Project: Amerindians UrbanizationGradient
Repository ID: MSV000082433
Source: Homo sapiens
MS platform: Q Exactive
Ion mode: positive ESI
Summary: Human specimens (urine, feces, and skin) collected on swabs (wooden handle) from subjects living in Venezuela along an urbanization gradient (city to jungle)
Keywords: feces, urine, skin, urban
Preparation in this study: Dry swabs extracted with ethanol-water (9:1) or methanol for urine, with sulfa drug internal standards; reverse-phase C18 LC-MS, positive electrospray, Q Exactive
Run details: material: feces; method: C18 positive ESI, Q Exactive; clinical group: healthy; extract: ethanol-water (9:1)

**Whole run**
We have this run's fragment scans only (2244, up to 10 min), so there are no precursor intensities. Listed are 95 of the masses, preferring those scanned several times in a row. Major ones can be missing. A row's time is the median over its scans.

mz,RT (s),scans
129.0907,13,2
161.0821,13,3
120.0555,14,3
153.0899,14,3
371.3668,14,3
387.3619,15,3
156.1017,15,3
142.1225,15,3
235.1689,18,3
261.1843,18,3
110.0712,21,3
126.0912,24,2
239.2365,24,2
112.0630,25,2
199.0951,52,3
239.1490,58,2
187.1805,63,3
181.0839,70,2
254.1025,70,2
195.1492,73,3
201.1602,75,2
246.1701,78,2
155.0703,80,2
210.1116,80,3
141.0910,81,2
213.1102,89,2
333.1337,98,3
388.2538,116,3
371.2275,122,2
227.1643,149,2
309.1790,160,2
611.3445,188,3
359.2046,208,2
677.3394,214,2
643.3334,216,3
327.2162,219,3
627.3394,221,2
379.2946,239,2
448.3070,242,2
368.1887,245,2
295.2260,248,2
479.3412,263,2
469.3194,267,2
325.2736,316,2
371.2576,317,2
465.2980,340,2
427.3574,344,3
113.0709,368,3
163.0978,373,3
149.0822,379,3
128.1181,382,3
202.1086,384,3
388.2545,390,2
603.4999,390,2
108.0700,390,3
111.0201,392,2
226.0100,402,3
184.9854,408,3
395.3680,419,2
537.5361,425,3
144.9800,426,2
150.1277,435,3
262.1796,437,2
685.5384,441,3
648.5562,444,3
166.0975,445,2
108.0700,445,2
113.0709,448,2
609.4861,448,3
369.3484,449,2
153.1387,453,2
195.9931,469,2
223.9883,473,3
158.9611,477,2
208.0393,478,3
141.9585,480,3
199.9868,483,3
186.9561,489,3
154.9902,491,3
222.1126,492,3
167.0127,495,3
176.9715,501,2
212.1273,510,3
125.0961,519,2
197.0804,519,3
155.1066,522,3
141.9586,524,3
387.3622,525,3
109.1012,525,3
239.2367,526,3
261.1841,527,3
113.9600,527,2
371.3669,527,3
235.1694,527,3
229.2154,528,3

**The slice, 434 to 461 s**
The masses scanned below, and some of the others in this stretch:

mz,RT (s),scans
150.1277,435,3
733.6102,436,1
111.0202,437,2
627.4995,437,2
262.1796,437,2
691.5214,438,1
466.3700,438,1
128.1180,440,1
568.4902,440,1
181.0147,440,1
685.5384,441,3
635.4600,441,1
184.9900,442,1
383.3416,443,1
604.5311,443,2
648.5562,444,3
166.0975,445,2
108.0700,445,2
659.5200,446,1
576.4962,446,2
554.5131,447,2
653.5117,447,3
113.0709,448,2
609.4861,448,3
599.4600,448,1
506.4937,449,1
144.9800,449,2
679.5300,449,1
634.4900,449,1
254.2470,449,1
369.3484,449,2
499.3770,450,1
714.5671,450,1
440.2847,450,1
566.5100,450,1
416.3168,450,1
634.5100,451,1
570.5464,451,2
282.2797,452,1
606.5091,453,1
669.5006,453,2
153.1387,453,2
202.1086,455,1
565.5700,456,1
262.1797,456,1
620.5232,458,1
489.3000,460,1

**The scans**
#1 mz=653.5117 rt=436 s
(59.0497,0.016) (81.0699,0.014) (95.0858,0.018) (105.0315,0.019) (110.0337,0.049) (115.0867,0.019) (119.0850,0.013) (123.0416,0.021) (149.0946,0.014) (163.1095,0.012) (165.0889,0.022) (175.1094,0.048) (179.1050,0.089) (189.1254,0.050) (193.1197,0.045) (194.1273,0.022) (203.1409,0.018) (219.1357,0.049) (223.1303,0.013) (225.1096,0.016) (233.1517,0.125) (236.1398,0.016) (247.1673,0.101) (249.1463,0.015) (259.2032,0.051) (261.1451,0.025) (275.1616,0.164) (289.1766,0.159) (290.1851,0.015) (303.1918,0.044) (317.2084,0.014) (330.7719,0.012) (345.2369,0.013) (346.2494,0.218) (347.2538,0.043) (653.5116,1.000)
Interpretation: Ion formula probably C40H70NaO5+.
Peak formulas, by exact mass: m/z 653.5116 C40H70NaO5+ (precursor) | m/z 317.2084 C18H30NaO3+ | m/z 303.1918 C17H28NaO3+ | m/z 289.1766 C16H26NaO3+ | m/z 275.1616 C15H24NaO3+ | m/z 261.1451 C14H22NaO3+ | m/z 259.2032 C16H28NaO+ | m/z 249.1463 C13H22NaO3+ | m/z 247.1673 C14H24NaO2+ | m/z 233.1517 C13H22NaO2+ | m/z 225.1096 C10H18NaO4+ | m/z 223.1303 C11H20NaO3+ | m/z 219.1357 C12H20NaO2+ | m/z 203.1409 C12H20NaO+ | m/z 193.1197 C10H18NaO2+ | m/z 189.1254 C11H18NaO+ | m/z 179.1050 C9H16NaO2+ | m/z 175.1094 C10H16NaO+ | m/z 165.0889 C8H14NaO2+ | m/z 163.1095 C9H16NaO+ | m/z 149.0946 C8H14NaO+ | m/z 123.0416 C5H8NaO2+ | m/z 119.0850 C9H11+ | m/z 105.0315 C5H6NaO+ | m/z 95.0858 C7H11+ | m/z 81.0699 C6H9+ | m/z 59.0497 C3H7O+

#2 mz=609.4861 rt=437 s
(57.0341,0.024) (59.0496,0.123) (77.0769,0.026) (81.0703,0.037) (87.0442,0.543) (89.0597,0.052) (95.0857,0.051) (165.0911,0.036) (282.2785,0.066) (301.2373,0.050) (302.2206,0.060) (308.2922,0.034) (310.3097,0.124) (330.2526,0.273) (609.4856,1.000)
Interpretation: Ion formula probably C38H66NaO4+. This ion alone may not settle the call. Estimated probability 0.63.
Peak formulas, by exact mass: m/z 609.4856 C38H66NaO4+ (precursor) | m/z 301.2373 C17H33O4+ | m/z 165.0911 C10H13O2+ | m/z 95.0857 C7H11+ | m/z 87.0442 C4H7O2+ | m/z 81.0703 C6H9+ | m/z 59.0496 C3H7O+ | m/z 57.0341 C3H5O+

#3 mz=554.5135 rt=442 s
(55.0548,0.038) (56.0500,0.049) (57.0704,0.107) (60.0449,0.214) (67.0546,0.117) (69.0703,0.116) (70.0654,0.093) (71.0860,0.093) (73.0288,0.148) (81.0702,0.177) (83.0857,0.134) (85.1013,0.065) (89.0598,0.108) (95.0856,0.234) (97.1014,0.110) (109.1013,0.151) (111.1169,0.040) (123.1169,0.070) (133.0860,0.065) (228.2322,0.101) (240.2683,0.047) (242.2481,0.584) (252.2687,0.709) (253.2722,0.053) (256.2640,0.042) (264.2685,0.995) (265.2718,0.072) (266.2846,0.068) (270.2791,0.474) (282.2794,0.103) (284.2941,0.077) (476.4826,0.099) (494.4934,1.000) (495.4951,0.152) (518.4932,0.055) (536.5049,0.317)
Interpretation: Ion C34H68NO4+, likely [M+H]+ of C34H67NO4; structure open. Estimated probability 0.81.
Peak formulas, by exact mass: m/z 536.5049 C34H66NO3+ loss of H2O | m/z 518.4932 C34H64NO2+ loss of 2 H2O | m/z 494.4934 C32H64NO2+ loss of C2H4O2 | m/z 476.4826 C32H62NO+ loss of C2H6O3 | m/z 284.2941 C18H38NO+ | m/z 282.2794 C18H36NO+ | m/z 270.2791 C17H36NO+ | m/z 266.2846 C18H36N+ | m/z 264.2685 C18H34N+ | m/z 256.2640 C16H34NO+ | m/z 252.2687 C17H34N+ | m/z 242.2481 C15H32NO+ | m/z 240.2683 C16H34N+ | m/z 228.2322 C14H30NO+ | m/z 123.1169 C9H15+ | m/z 109.1013 C8H13+ | m/z 97.1014 C7H13+ | m/z 95.0856 C7H11+ | m/z 85.1013 C6H13+ | m/z 83.0857 C6H11+ | m/z 81.0702 C6H9+ | m/z 73.0288 C3H5O2+ | m/z 71.0860 C5H11+ | m/z 70.0654 C4H8N+ | m/z 69.0703 C5H9+ | m/z 67.0546 C5H7+ | m/z 60.0449 C2H6NO+ | m/z 57.0704 C4H9+ | m/z 56.0500 C3H6N+

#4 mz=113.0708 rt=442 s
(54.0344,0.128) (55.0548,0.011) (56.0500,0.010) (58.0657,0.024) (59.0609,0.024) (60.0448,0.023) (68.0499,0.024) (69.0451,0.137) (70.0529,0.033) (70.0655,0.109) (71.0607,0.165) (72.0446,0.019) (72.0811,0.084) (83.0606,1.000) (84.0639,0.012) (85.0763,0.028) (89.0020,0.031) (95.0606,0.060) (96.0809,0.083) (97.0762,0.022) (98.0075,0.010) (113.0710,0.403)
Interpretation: Ion C5H9N2O+, likely [M+H]+ of C5H8N2O; structure open. Estimated probability 0.77.
Peak formulas, by exact mass: m/z 113.0710 C5H9N2O+ (precursor) | m/z 95.0606 C5H7N2+ loss of H2O | m/z 83.0606 C4H7N2+ loss of CH2O | m/z 71.0607 C3H7N2+ loss of C2H2O | m/z 70.0655 C4H8N+ loss of HNCO | m/z 69.0451 C3H5N2+ loss of C2H4O | m/z 54.0344 C3H4N+ loss of C2H5NO

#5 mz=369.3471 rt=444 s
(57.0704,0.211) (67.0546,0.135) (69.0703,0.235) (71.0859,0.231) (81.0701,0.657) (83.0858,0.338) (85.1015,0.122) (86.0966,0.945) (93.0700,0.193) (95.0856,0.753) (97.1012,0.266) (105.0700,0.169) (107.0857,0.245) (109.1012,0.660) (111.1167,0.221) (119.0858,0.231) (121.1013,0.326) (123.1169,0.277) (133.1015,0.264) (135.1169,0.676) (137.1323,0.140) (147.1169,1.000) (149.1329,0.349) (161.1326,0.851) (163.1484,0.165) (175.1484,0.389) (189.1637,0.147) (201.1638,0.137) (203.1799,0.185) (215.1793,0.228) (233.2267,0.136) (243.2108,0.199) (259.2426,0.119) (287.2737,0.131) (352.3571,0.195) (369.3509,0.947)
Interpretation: By mass alone: 163.1484 C12H19+, 161.1326 C12H17+, 149.1329 C11H17+, 147.1169 C11H15+, 137.1323 C10H17+, 135.1169 C10H15+, 133.1015 C10H13+, 123.1169 C9H15+, 119.0858 C9H11+, 111.1167 C8H15+, 109.1012 C8H13+, 107.0857 C8H11+, 105.0700 C8H9+, 97.1012 C7H13+, 95.0856 C7H11+, 93.0700 C7H9+, 86.0966 C5H12N+, 85.1015 C6H13+, 83.0858 C6H11+, 81.0701 C6H9+, 71.0859 C5H11+, 69.0703 C5H9+, 67.0546 C5H7+, 57.0704 C4H9+. Formula candidates: C22H45N2O2+ 0.44.

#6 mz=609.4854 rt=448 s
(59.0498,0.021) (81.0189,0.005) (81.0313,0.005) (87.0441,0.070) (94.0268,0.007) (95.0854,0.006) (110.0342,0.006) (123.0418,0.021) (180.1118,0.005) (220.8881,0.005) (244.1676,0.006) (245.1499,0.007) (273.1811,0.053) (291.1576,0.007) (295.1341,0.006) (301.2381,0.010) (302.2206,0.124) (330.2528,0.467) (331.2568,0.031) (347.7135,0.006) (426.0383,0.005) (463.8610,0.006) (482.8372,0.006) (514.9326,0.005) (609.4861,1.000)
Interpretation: Tentatively the lipid FA 36:5;O2 ethyl ester (C38H66O4, [M+Na]+). This ion alone may not settle the call. Estimated probability 0.66.
Peak formulas, by exact mass: m/z 609.4861 C38H66NaO4+ (precursor) | m/z 273.1811 C16H26NaO2+ | m/z 123.0418 C5H8NaO2+ | m/z 87.0441 C4H7O2+ | m/z 59.0498 C3H7O+

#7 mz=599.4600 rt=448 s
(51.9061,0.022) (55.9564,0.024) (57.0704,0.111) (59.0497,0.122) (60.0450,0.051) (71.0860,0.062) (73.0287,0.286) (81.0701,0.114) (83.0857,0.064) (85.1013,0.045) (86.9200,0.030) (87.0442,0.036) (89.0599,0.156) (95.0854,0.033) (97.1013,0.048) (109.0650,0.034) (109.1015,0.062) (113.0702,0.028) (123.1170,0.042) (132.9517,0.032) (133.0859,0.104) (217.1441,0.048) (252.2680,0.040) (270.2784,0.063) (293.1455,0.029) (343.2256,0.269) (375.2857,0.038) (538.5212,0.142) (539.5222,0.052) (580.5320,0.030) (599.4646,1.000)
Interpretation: By mass alone: 123.1170 C9H15+, 109.1015 C8H13+, 97.1013 C7H13+, 95.0854 C7H11+, 89.0599 C4H9O2+, 87.0442 C4H7O2+, 85.1013 C6H13+, 83.0857 C6H11+, 81.0701 C6H9+, 73.0287 C3H5O2+, 71.0860 C5H11+, 60.0450 C2H6NO+, 59.0497 C3H7O+, 57.0704 C4H9+.

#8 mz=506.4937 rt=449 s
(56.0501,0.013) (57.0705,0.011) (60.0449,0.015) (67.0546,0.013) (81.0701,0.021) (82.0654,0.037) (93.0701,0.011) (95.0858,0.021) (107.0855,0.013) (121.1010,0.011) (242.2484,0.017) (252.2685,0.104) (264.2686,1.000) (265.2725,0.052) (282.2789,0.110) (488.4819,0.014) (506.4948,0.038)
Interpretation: The fragments point to ceramide: Cer 18:1;O2/15:0, C33H65NO3, [M+H-H2O]+. Double-bond positions are not determined.
Peak formulas, by exact mass: m/z 506.4948 C33H64NO2+ (precursor) | m/z 282.2789 C18H36NO+ | m/z 264.2686 C18H34N+ | m/z 252.2685 C17H34N+

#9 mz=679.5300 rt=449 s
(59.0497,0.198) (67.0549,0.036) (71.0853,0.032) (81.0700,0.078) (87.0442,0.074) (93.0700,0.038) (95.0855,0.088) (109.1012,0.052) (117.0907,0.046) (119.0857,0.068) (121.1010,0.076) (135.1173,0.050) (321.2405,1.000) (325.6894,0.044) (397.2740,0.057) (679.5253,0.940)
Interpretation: Ion formula probably C42H72NaO5+. This ion alone may not settle the call. Estimated probability 0.56.
Peak formulas, by exact mass: m/z 679.5253 C42H72NaO5+ (precursor) | m/z 135.1173 C10H15+ | m/z 119.0857 C9H11+ | m/z 117.0907 C6H13O2+ | m/z 109.1012 C8H13+ | m/z 95.0855 C7H11+ | m/z 87.0442 C4H7O2+ | m/z 81.0700 C6H9+ | m/z 59.0497 C3H7O+

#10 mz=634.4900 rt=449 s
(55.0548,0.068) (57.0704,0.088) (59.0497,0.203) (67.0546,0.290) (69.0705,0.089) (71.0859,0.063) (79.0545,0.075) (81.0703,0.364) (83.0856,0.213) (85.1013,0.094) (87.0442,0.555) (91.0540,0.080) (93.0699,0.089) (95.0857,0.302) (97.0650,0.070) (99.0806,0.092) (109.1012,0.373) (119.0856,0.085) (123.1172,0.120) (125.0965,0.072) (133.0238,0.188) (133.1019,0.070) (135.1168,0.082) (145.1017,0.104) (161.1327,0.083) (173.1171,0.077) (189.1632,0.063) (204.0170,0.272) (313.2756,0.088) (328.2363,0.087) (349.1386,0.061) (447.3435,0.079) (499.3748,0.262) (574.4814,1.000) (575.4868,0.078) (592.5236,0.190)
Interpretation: By mass alone: 161.1327 C12H17+, 145.1017 C11H13+, 135.1168 C10H15+, 133.1019 C10H13+, 125.0965 C8H13O+, 123.1172 C9H15+, 119.0856 C9H11+, 109.1012 C8H13+, 95.0857 C7H11+, 93.0699 C7H9+, 91.0540 C7H7+, 87.0442 C4H7O2+, 85.1013 C6H13+, 83.0856 C6H11+, 81.0703 C6H9+, 79.0545 C6H7+, 71.0859 C5H11+, 69.0705 C5H9+, 67.0546 C5H7+, 59.0497 C3H7O+, 57.0704 C4H9+, 55.0548 C4H7+.

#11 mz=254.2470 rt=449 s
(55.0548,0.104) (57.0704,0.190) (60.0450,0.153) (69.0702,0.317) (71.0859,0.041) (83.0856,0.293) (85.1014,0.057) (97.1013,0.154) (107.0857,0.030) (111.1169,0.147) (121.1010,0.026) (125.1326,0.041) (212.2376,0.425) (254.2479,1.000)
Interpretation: Composition C16H32NO+; not identified further. Estimated probability 1.00.
Peak formulas, by exact mass: m/z 254.2479 C16H32NO+ (precursor) | m/z 212.2376 C14H30N+ loss of C2H2O | m/z 125.1326 C9H17+ | m/z 111.1169 C8H15+ | m/z 107.0857 C8H11+ | m/z 97.1013 C7H13+ | m/z 85.1014 C6H13+ | m/z 83.0856 C6H11+ | m/z 71.0859 C5H11+ | m/z 69.0702 C5H9+ | m/z 60.0450 C2H6NO+ | m/z 57.0704 C4H9+ | m/z 55.0548 C4H7+

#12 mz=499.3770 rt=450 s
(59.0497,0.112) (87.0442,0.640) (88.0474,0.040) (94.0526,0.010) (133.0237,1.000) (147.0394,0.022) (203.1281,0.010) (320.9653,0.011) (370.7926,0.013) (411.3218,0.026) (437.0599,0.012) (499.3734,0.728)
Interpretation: By mass alone: 87.0442 C4H7O2+, 59.0497 C3H7O+.

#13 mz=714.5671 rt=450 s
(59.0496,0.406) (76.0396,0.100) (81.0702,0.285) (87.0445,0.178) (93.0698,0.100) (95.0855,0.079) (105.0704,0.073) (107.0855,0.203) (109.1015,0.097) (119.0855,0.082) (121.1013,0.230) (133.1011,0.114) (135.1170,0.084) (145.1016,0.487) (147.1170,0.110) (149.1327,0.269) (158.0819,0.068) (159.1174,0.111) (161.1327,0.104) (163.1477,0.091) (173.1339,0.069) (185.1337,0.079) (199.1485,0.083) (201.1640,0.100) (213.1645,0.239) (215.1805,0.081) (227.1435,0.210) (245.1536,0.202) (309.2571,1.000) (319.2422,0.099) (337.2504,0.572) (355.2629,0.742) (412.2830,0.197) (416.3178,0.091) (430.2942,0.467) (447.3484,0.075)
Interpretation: Ion C44H76NO6+, likely [M+H]+ of C44H75NO6; structure open. Estimated probability 0.95.
Chance of each structure for C44H75NO6 [M+H]+: CCCCCCCCCCCCCCCCCC(=O)OC1CCC2(C)C(CCC3C2CC(=O)C2(C)C(C(C)CCC(=O)NCC(=O)O)CCC32)C1 (in silico) (15%) | not listed (85%)
Peak formulas, by exact mass: m/z 447.3484 C28H47O4+ | m/z 430.2942 C26H40NO4+ | m/z 416.3178 C26H42NO3+ | m/z 412.2830 C26H38NO3+ | m/z 355.2629 C24H35O2+ | m/z 319.2422 C24H31+ | m/z 309.2571 C23H33+ | m/z 245.1536 C16H21O2+ | m/z 227.1435 C16H19O+ | m/z 215.1805 C16H23+ | m/z 213.1645 C16H21+ | m/z 201.1640 C15H21+ | m/z 199.1485 C15H19+ | m/z 185.1337 C14H17+ | m/z 163.1477 C12H19+ | m/z 161.1327 C12H17+ | m/z 159.1174 C12H15+ | m/z 158.0819 C7H12NO3+ | m/z 149.1327 C11H17+ | m/z 147.1170 C11H15+ | m/z 145.1016 C11H13+ | m/z 135.1170 C10H15+ | m/z 133.1011 C10H13+ | m/z 119.0855 C9H11+ | m/z 109.1015 C8H13+ | m/z 107.0855 C8H11+ | m/z 105.0704 C8H9+ | m/z 95.0855 C7H11+ | m/z 93.0698 C7H9+ | m/z 87.0445 C4H7O2+ | m/z 81.0702 C6H9+ | m/z 76.0396 C2H6NO2+ | m/z 59.0496 C3H7O+

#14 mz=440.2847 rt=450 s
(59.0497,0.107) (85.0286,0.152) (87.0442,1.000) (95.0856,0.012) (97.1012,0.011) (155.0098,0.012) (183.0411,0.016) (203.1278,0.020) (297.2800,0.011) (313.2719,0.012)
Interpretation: Formula candidates: C20H42NO9+ 0.69. The first would be C20H38O9 as [M+NH4]+. If C20H42NO9+: peaks explained: 87.0442 C4H7O2+, 85.0286 C4H5O2+, 59.0497 C3H7O+.

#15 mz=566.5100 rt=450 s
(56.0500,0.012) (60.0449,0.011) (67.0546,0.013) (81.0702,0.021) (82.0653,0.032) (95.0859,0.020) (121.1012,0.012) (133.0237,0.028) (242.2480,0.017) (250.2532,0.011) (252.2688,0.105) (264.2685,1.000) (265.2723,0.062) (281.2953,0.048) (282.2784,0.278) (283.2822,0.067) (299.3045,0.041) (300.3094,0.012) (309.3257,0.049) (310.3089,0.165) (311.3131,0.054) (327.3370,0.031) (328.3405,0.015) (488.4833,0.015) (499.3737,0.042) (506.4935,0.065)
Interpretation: Likely the lipid Cer 35:2;O3 (C35H67NO4, [M+H]+). Estimated probability 0.89.
Peak formulas, by exact mass: m/z 506.4935 C33H64NO2+ loss of C2H4O2 | m/z 310.3089 C20H40NO+ | m/z 282.2784 C18H36NO+ | m/z 264.2685 C18H34N+ | m/z 252.2688 C17H34N+

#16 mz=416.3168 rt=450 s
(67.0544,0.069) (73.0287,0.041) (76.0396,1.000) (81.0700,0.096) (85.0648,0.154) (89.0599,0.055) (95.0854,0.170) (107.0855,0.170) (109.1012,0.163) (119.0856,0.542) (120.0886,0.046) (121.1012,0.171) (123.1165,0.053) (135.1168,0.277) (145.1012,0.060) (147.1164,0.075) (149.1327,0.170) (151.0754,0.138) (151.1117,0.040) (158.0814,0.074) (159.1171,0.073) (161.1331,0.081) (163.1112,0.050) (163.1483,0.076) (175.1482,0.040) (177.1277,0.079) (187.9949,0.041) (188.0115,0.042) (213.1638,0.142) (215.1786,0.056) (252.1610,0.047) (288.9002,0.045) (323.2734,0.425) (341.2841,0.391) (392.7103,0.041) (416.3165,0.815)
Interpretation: Composition C26H42NO3+; not identified further. Estimated probability 1.00. Class: Steroids and steroid derivatives.
Peak formulas, by exact mass: m/z 416.3165 C26H42NO3+ (precursor) | m/z 341.2841 C24H37O+ loss of C2H5NO2 | m/z 323.2734 C24H35+ loss of C2H7NO3 | m/z 252.1610 C14H22NO3+ | m/z 215.1786 C16H23+ | m/z 213.1638 C16H21+ | m/z 177.1277 C12H17O+ | m/z 163.1483 C12H19+ | m/z 163.1112 C11H15O+ | m/z 161.1331 C12H17+ | m/z 159.1171 C12H15+ | m/z 158.0814 C7H12NO3+ | m/z 151.1117 C10H15O+ | m/z 151.0754 C9H11O2+ | m/z 149.1327 C11H17+ | m/z 147.1164 C11H15+ | m/z 145.1012 C11H13+ | m/z 135.1168 C10H15+ | m/z 123.1165 C9H15+ | m/z 119.0856 C9H11+ | m/z 109.1012 C8H13+ | m/z 107.0855 C8H11+ | m/z 95.0854 C7H11+ | m/z 85.0648 C5H9O+ | m/z 81.0700 C6H9+ | m/z 76.0396 C2H6NO2+ | m/z 73.0287 C3H5O2+ | m/z 67.0544 C5H7+

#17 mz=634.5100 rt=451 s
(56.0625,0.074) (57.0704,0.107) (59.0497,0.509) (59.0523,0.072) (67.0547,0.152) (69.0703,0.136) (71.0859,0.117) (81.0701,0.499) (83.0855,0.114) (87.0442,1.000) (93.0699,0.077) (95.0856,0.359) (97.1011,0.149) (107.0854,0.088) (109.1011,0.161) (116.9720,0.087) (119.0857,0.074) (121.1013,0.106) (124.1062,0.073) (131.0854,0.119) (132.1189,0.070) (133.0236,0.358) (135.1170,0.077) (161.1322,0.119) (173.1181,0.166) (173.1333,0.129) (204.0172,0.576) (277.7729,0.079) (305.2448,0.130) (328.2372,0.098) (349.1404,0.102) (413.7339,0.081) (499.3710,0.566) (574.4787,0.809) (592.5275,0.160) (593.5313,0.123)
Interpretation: By mass alone: 173.1333 C13H17+, 173.1181 C9H17O3+, 161.1322 C12H17+, 135.1170 C10H15+, 131.0854 C10H11+, 119.0857 C9H11+, 109.1011 C8H13+, 107.0854 C8H11+, 97.1011 C7H13+, 95.0856 C7H11+, 93.0699 C7H9+, 87.0442 C4H7O2+, 83.0855 C6H11+, 81.0701 C6H9+, 71.0859 C5H11+, 69.0703 C5H9+, 67.0547 C5H7+, 59.0497 C3H7O+, 57.0704 C4H9+.

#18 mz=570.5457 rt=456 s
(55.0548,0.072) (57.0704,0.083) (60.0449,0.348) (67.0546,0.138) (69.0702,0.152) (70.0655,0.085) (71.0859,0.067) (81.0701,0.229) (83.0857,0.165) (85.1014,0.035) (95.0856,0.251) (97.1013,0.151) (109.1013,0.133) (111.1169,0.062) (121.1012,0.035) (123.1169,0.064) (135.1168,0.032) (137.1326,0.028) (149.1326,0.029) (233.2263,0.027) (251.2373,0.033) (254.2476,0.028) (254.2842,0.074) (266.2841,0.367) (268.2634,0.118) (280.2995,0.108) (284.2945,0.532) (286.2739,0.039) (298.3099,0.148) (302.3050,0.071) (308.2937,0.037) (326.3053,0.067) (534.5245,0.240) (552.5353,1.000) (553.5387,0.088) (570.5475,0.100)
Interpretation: Ion C35H72NO4+, likely [M+H]+ of C35H71NO4; structure open. Estimated probability 0.99.
Peak formulas, by exact mass: m/z 570.5475 C35H72NO4+ (precursor) | m/z 552.5353 C35H70NO3+ loss of H2O | m/z 534.5245 C35H68NO2+ loss of 2 H2O | m/z 326.3053 C20H40NO2+ | m/z 302.3050 C18H40NO2+ | m/z 298.3099 C19H40NO+ | m/z 284.2945 C18H38NO+ | m/z 280.2995 C19H38N+ | m/z 268.2634 C17H34NO+ | m/z 266.2841 C18H36N+ | m/z 254.2842 C17H36N+ | m/z 123.1169 C9H15+ | m/z 111.1169 C8H15+ | m/z 109.1013 C8H13+ | m/z 97.1013 C7H13+ | m/z 95.0856 C7H11+ | m/z 83.0857 C6H11+ | m/z 81.0701 C6H9+ | m/z 71.0859 C5H11+ | m/z 70.0655 C4H8N+ | m/z 69.0702 C5H9+ | m/z 67.0546 C5H7+ | m/z 60.0449 C2H6NO+ | m/z 57.0704 C4H9+ | m/z 55.0548 C4H7+

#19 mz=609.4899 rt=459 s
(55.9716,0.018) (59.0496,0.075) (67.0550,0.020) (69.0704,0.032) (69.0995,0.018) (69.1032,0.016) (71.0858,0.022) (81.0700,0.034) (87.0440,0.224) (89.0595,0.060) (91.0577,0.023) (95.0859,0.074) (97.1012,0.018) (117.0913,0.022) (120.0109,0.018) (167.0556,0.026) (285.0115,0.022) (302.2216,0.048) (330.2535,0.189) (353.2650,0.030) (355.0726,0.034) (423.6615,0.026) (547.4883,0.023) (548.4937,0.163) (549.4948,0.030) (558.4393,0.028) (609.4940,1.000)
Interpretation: By mass alone: 97.1012 C7H13+, 95.0859 C7H11+, 89.0595 C4H9O2+, 87.0440 C4H7O2+, 81.0700 C6H9+, 71.0858 C5H11+, 69.0704 C5H9+, 67.0550 C5H7+, 59.0496 C3H7O+.

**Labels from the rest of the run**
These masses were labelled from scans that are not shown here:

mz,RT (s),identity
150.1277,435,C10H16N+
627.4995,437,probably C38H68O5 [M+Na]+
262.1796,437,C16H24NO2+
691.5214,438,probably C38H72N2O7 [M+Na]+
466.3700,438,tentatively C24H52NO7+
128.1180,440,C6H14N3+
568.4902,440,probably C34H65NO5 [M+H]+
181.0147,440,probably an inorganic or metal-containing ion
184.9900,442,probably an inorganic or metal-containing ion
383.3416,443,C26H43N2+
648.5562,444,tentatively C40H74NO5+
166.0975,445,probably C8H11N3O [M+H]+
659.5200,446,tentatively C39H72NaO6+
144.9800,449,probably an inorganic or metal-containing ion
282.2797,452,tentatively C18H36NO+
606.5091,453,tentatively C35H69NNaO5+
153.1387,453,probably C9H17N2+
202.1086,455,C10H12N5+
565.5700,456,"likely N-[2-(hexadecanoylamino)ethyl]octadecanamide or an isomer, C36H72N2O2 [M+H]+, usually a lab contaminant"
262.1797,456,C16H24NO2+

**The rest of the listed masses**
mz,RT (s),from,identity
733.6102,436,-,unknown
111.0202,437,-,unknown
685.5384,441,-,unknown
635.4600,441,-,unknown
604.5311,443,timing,probably [M+NH4]+ of the molecule that gives 609.4861 (tentatively FA 36:5;O2 ethyl ester)
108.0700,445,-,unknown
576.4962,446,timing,probably [M+Na]+ of the molecule that gives 554.5131 (C34H67NO4)
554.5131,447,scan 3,probably C34H67NO4 [M+H]+
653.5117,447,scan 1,tentatively C40H70NaO5+
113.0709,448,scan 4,probably C5H8N2O [M+H]+
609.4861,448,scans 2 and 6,"tentatively FA 36:5;O2 ethyl ester, C38H66O4 [M+Na]+"
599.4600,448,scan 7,unknown
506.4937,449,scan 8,"Cer 18:1;O2/15:0, C33H65NO3 [M+H-H2O]+"
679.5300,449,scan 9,tentatively C42H72NaO5+
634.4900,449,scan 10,unknown
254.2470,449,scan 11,C16H32NO+
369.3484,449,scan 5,unknown
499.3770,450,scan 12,unknown
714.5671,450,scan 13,probably C44H75NO6 [M+H]+
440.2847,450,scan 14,unknown
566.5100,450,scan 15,"likely Cer 35:2;O3, C35H67NO4 [M+H]+"
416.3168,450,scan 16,C26H42NO3+
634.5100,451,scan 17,unknown
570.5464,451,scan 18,probably C35H71NO4 [M+H]+
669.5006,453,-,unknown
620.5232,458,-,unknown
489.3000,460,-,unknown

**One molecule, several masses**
- At 447 s, 2 masses probably come from one molecule, C34H67NO4: 554.5131 [M+H]+ and 576.4962 [M+Na]+.
- At 448 s, 2 masses probably come from one molecule, tentatively FA 36:5;O2 ethyl ester (C38H66O4): 609.4861 [M+Na]+ and 604.5311 [M+NH4]+.